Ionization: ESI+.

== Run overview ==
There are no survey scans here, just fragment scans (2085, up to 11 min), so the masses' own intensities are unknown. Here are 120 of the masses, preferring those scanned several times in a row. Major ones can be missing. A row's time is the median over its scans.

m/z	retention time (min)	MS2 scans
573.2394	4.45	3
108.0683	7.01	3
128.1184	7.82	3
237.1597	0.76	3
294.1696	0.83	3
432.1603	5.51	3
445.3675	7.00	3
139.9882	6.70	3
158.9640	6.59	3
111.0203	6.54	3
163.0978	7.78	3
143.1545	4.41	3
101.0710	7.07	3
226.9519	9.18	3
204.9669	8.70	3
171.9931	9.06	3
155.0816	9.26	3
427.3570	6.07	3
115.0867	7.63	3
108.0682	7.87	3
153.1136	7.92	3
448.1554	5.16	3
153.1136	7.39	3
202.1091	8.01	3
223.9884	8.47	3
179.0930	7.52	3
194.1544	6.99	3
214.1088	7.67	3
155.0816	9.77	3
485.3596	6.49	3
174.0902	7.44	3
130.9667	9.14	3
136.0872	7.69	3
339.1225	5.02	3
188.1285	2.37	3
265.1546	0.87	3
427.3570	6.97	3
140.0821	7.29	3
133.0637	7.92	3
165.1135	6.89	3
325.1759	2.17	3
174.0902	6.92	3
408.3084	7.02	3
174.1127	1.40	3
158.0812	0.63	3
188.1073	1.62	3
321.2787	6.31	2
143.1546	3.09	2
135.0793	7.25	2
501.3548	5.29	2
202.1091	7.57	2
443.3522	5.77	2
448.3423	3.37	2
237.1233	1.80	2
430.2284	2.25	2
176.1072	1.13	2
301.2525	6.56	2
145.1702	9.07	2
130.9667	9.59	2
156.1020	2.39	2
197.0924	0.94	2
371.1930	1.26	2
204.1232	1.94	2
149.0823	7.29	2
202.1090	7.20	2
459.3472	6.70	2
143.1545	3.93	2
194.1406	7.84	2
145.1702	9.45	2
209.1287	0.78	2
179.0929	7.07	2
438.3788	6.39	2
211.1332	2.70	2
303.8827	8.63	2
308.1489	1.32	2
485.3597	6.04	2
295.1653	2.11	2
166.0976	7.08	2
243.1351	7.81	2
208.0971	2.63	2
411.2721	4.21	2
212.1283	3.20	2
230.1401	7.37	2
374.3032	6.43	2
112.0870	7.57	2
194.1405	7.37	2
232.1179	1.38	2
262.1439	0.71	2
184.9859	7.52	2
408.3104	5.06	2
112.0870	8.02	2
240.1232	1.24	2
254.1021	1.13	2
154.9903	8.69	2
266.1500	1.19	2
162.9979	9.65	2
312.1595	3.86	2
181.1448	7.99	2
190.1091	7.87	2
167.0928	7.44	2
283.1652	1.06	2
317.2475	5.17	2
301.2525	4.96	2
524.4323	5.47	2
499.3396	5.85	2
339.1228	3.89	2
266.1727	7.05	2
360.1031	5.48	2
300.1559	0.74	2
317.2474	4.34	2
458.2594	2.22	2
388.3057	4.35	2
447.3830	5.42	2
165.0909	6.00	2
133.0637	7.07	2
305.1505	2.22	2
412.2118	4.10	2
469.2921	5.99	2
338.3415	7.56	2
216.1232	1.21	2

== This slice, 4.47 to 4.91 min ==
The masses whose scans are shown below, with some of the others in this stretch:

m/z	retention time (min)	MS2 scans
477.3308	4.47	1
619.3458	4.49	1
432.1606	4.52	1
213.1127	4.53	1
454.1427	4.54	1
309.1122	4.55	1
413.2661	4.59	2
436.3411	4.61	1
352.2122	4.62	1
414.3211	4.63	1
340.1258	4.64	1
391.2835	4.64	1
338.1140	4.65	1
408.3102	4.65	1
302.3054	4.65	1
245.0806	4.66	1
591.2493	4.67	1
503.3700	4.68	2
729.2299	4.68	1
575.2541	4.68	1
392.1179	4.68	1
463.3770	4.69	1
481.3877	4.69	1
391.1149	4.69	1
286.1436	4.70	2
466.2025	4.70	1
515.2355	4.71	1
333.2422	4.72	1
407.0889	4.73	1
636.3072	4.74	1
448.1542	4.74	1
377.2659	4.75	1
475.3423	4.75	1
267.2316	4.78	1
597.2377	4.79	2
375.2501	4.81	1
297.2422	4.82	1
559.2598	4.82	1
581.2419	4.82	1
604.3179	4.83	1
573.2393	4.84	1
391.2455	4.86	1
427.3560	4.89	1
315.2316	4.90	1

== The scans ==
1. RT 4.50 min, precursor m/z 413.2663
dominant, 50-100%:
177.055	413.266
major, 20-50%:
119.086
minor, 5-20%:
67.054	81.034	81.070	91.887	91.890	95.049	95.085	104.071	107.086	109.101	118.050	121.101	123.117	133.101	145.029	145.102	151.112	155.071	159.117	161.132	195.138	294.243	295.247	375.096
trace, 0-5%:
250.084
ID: Best ion formula, uncertain: C24H38NaO4+.
Ranked candidates for C24H38O4 [M+Na]+:
  3a,7k-chenodeoxy-cholic-acid, CC(CCC(=O)O)C1CCC2C3C(=O)CC4CC(O)CCC4(C)C3CCC12C: 0.10
  tetradecyl (E)-3-(4-hydroxy-3-methoxyphenyl)prop-2-enoate, CCCCCCCCCCCCCCOC(=O)C=Cc1ccc(O)c(OC)c1: 0.05
  other: 0.85

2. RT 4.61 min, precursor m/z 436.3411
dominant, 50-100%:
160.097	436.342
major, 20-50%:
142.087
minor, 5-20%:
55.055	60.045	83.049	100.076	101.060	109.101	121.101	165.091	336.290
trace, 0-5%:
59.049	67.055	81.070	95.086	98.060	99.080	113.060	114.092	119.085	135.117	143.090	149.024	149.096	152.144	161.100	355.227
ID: Assigned ions: 160.097 C7H14NO3+, 142.087 C7H12NO2+, 101.060 C5H9O2+. The ion is C26H46NO4+.

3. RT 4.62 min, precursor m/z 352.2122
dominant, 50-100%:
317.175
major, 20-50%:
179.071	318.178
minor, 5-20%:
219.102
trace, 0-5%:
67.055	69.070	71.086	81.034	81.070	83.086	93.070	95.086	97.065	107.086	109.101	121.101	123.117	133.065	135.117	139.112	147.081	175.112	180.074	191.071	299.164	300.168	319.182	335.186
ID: Fragment formulas: 317.175 C19H25O4+, 219.102 C13H15O3+, 179.071 C10H11O3+, 81.070 C6H9+. Ion C19H30NO5+, likely [M+NH4]+ of C19H26O5; structure open.

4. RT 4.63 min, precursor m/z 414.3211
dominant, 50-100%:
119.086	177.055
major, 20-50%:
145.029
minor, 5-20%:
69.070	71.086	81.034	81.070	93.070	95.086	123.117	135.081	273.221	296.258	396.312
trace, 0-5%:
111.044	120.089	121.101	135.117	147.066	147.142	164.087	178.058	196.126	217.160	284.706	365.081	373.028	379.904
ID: The ion is C23H44NO5+.

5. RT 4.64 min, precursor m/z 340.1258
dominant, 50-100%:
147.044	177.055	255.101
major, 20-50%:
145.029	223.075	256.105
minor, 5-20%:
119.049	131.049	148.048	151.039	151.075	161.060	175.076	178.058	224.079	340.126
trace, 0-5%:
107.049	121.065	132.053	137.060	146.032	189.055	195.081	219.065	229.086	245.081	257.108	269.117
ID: Likely Demethoxycurcumin, COc1cc(C=CC(=O)CC(=O)C=Cc2ccc(O)cc2)ccc1O (C20H18O5, [M+H]+). The selected precursor is its M+1 isotope peak.

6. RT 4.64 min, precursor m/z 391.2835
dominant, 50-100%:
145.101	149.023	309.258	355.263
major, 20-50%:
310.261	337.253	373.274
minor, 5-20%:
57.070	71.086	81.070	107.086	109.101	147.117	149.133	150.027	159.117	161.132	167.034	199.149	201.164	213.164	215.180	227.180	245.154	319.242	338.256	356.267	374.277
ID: The precursor loses H2O (water) to 373.274, H4O2 (two waters) to 355.263. Formula C24H38O4, ion [M+H]+. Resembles 12-Ketolithocholic acid (OC(=O)CCC(C)C1CCC2C3CCC4CC(O)CCC4(C)C3CC(=O)C12C) but not peak for peak; possibly an isomer.

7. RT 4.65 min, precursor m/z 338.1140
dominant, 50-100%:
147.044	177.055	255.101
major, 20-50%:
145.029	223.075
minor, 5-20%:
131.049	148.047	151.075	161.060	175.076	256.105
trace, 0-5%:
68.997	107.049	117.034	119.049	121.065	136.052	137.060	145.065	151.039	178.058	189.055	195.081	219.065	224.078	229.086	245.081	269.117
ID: Peaks explained: 255.101 C16H15O3+, 223.075 C15H11O2+, 177.055 C10H9O3+, 147.044 C9H7O2+. Best ion formula, uncertain: C18H16N3O4+.

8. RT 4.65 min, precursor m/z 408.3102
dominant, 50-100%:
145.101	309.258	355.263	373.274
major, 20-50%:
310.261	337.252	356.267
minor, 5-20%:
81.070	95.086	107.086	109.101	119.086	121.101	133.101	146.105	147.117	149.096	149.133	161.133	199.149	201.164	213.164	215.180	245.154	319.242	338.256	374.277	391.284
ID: Fragment formulas: 373.274 C24H37O3+, 355.263 C24H35O2+, 309.258 C23H33+, 145.101 C11H13+. Tentative: 12-Ketolithocholic acid (C24H38O4, [M+NH4]+), C12CC(=O)C3(C)C(C(C)CCC(=O)O)CCC3C1CCC1CC(O)CCC12C, or a close isomer.

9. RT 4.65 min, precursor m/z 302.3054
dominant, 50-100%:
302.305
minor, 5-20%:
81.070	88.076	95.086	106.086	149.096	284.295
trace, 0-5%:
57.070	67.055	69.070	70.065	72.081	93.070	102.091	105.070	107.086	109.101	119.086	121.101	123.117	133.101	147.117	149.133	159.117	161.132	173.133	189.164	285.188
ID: The ion is C18H40NO2+.

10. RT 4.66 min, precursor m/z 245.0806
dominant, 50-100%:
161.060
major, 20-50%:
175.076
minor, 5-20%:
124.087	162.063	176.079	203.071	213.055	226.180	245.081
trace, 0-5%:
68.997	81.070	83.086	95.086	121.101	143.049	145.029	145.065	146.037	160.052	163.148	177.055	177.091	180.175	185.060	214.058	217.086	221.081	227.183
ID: The ion is C14H13O4+.
Ranked candidates:
  COc1cc(C=CC2CC(O)=CC(=O)O2)ccc1O as [M+H-H2O]+: 0.09
  COc1ccc(C=Cc2cc(=O)cc(O)o2)cc1 as [M+H]+ (in silico): 0.04
  other: 0.87

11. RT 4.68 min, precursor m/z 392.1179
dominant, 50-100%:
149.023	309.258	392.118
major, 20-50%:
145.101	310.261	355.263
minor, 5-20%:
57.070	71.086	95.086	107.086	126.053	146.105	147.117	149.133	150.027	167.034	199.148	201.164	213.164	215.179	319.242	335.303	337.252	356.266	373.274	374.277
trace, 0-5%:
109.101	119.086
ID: By mass alone: 149.133 C11H17+, 147.117 C11H15+, 145.101 C11H13+, 71.086 C5H11+, 57.070 C4H9+.

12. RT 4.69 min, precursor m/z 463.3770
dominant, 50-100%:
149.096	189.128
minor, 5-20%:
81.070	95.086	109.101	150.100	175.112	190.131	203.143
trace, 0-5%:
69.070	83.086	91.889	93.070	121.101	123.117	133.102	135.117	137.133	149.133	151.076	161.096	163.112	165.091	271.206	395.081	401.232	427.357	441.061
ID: Ion C29H51O4+, likely [M+H]+ of C29H50O4; structure open.

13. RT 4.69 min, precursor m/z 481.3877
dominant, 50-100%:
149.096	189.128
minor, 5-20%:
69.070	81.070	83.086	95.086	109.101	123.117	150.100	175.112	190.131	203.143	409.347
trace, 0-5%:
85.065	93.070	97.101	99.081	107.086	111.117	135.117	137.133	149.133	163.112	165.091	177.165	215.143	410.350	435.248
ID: By mass alone: 149.096 C10H13O+, 109.101 C8H13+, 95.086 C7H11+, 83.086 C6H11+, 81.070 C6H9+. Candidate ion formulas, none certain: C29H53O5+ 0.37.

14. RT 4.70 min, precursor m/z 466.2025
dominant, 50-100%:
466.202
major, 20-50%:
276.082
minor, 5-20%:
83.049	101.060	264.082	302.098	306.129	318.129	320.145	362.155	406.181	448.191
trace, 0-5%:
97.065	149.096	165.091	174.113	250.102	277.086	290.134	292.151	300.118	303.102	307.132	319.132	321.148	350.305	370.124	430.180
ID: Peaks explained: 406.181 C25H25FNO3+, 306.129 C20H17FNO+, 302.098 C20H13FNO+, 276.082 C18H11FNO+, 264.082 C17H11FNO+, 101.060 C5H9O2+. Ion C27H29FNO5+, likely [M+H]+ of C27H28FNO5; structure open.
Ranked candidates:
  CC(C)c1c(C(=O)O)c(-c2ccccc2)c(-c2ccc(F)cc2)n1CCC1CC(O)CC(=O)O1 as [M+H]+: 0.08
  CC(C)n1c(CCC2CC(O)CC(=O)O2)c(-c2ccc(F)cc2)c(-c2ccccc2)c1C(=O)O as [M+H]+: 0.07
  CC(C)c1c2c(c(-c3ccc(F)cc3)n1CCC(O)CC(O)CC(=O)O)-c1ccccc1C2=O as [M+H]+ (in silico): 0.07
  CC(C)c1c(C(=O)O)c(-c2ccccc2)c(-c2ccc(F)cc2)n1CCC(O)CC(O)CC(=O)O as [M+H-H2O]+: 0.04
  other: 0.74

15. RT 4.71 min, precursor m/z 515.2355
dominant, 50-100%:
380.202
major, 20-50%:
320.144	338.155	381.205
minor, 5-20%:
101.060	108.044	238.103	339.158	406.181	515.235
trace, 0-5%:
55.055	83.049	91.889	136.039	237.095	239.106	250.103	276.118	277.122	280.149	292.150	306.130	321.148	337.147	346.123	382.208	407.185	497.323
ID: Ion C31H32FN2O4+, likely [M+H]+ of C31H31FN2O4; structure open.
Ranked candidates for C31H31FN2O4 [M+H]+:
  CC(C)c1c(C(=O)Nc2ccc(O)cc2)c(-c2ccccc2)c(-c2ccc(F)cc2)n1CCCCC(=O)O (in silico): 0.16
  other: 0.84

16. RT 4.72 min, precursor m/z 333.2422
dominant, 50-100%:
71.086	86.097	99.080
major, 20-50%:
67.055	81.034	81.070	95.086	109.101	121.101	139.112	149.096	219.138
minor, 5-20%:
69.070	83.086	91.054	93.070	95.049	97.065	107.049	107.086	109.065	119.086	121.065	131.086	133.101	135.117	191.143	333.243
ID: By mass alone: 99.080 C6H11O+, 86.097 C5H12N+, 81.070 C6H9+, 81.034 C5H5O+, 71.086 C5H11+. Often a marker: 86.097 (leucine or isoleucine immonium); isomers are possible.

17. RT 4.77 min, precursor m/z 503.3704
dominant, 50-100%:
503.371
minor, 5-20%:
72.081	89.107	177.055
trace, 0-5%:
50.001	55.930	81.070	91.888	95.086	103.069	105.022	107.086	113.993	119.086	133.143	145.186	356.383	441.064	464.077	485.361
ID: Neutral losses: H2O to 485.361. By mass alone: 119.086 C9H11+, 95.086 C7H11+, 89.107 C4H13N2+, 81.070 C6H9+, 72.081 C4H10N+.

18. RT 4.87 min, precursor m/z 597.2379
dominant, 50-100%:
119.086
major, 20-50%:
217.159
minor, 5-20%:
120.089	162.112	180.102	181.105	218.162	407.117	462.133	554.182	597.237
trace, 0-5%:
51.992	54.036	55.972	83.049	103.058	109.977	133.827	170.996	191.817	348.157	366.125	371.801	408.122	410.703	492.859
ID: Tentatively ortho-Hydroxyatorvastatin, CC(C)c1c(C(=O)Nc2ccccc2O)c(-c2ccccc2)c(-c2ccc(F)cc2)n1CCC(O)CC(O)CC(=O)O or a related isomer (C33H35FN2O6, [M+Na]+). This scan alone may not settle the call.
Ranked candidates for C33H35FN2O6 [M+Na]+:
  ortho-Hydroxyatorvastatin, CC(C)c1c(C(=O)Nc2ccccc2O)c(-c2ccccc2)c(-c2ccc(F)cc2)n1CCC(O)CC(O)CC(=O)O: 0.27
  CC(C)n1c(CCC(O)CC(O)CC(=O)O)c(-c2ccc(F)cc2)c(-c2ccccc2)c1C(=O)Nc1ccc(O)cc1: 0.03
  other: 0.70

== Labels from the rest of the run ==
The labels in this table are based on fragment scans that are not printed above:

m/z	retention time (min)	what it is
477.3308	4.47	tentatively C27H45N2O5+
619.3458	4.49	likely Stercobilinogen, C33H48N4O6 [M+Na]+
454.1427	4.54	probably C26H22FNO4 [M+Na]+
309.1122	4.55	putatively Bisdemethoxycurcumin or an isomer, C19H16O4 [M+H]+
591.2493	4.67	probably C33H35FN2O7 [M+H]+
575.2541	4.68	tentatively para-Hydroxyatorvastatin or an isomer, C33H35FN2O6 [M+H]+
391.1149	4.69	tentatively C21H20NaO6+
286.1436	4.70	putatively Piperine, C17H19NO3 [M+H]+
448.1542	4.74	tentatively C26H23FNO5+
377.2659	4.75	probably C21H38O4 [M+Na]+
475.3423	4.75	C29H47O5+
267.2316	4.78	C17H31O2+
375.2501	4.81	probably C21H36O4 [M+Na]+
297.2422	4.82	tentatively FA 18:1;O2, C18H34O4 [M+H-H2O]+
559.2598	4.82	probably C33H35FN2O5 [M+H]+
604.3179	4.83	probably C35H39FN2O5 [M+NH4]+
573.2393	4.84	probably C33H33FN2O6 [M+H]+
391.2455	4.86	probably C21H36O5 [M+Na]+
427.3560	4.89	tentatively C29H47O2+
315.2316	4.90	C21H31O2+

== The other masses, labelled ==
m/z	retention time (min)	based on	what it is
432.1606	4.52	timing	probably [M+H]+ of the molecule that gives 454.1427 (C26H22FNO4)
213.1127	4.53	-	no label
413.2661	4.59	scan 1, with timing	probably [M+Na]+ of the molecule that gives 408.3102 (tentatively 12-Ketolithocholic acid or an isomer)
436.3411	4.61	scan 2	C26H46NO4+
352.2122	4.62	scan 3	probably C19H26O5 [M+NH4]+
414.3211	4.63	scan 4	C23H44NO5+
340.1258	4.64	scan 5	perhaps an isotope peak of C20H19O5+
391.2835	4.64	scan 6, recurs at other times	tentatively 12-Ketolithocholic acid or an isomer, C24H38O4 [M+H]+ (perhaps background, or a peak's tail)
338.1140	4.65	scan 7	tentatively C18H16N3O4+
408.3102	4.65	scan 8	tentatively 12-Ketolithocholic acid or an isomer, C24H38O4 [M+NH4]+
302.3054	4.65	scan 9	C18H40NO2+
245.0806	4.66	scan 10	C14H13O4+
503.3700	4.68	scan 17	no label
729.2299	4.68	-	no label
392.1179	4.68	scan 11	no label
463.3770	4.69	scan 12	probably C29H50O4 [M+H]+
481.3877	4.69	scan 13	no label
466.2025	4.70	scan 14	probably C27H28FNO5 [M+H]+
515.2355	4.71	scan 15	probably C31H31FN2O4 [M+H]+
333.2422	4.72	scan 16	no label
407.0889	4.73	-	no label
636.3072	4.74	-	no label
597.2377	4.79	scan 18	tentatively ortho-Hydroxyatorvastatin or an isomer, C33H35FN2O6 [M+Na]+
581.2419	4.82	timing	probably [M+Na]+ of the molecule that gives 559.2598 (C33H35FN2O5)

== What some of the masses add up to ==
- At 4.54 min, 2 masses probably come from one molecule, C26H22FNO4: 454.1427 [M+Na]+ and 432.1606 [M+H]+.
- At 4.65 min, 2 masses probably come from one molecule, tentatively 12-Ketolithocholic acid or an isomer (C24H38O4): 408.3102 [M+NH4]+ and 413.2661 [M+Na]+.
- At 4.82 min, 2 masses probably come from one molecule, C33H35FN2O5: 559.2598 [M+H]+ and 581.2419 [M+Na]+.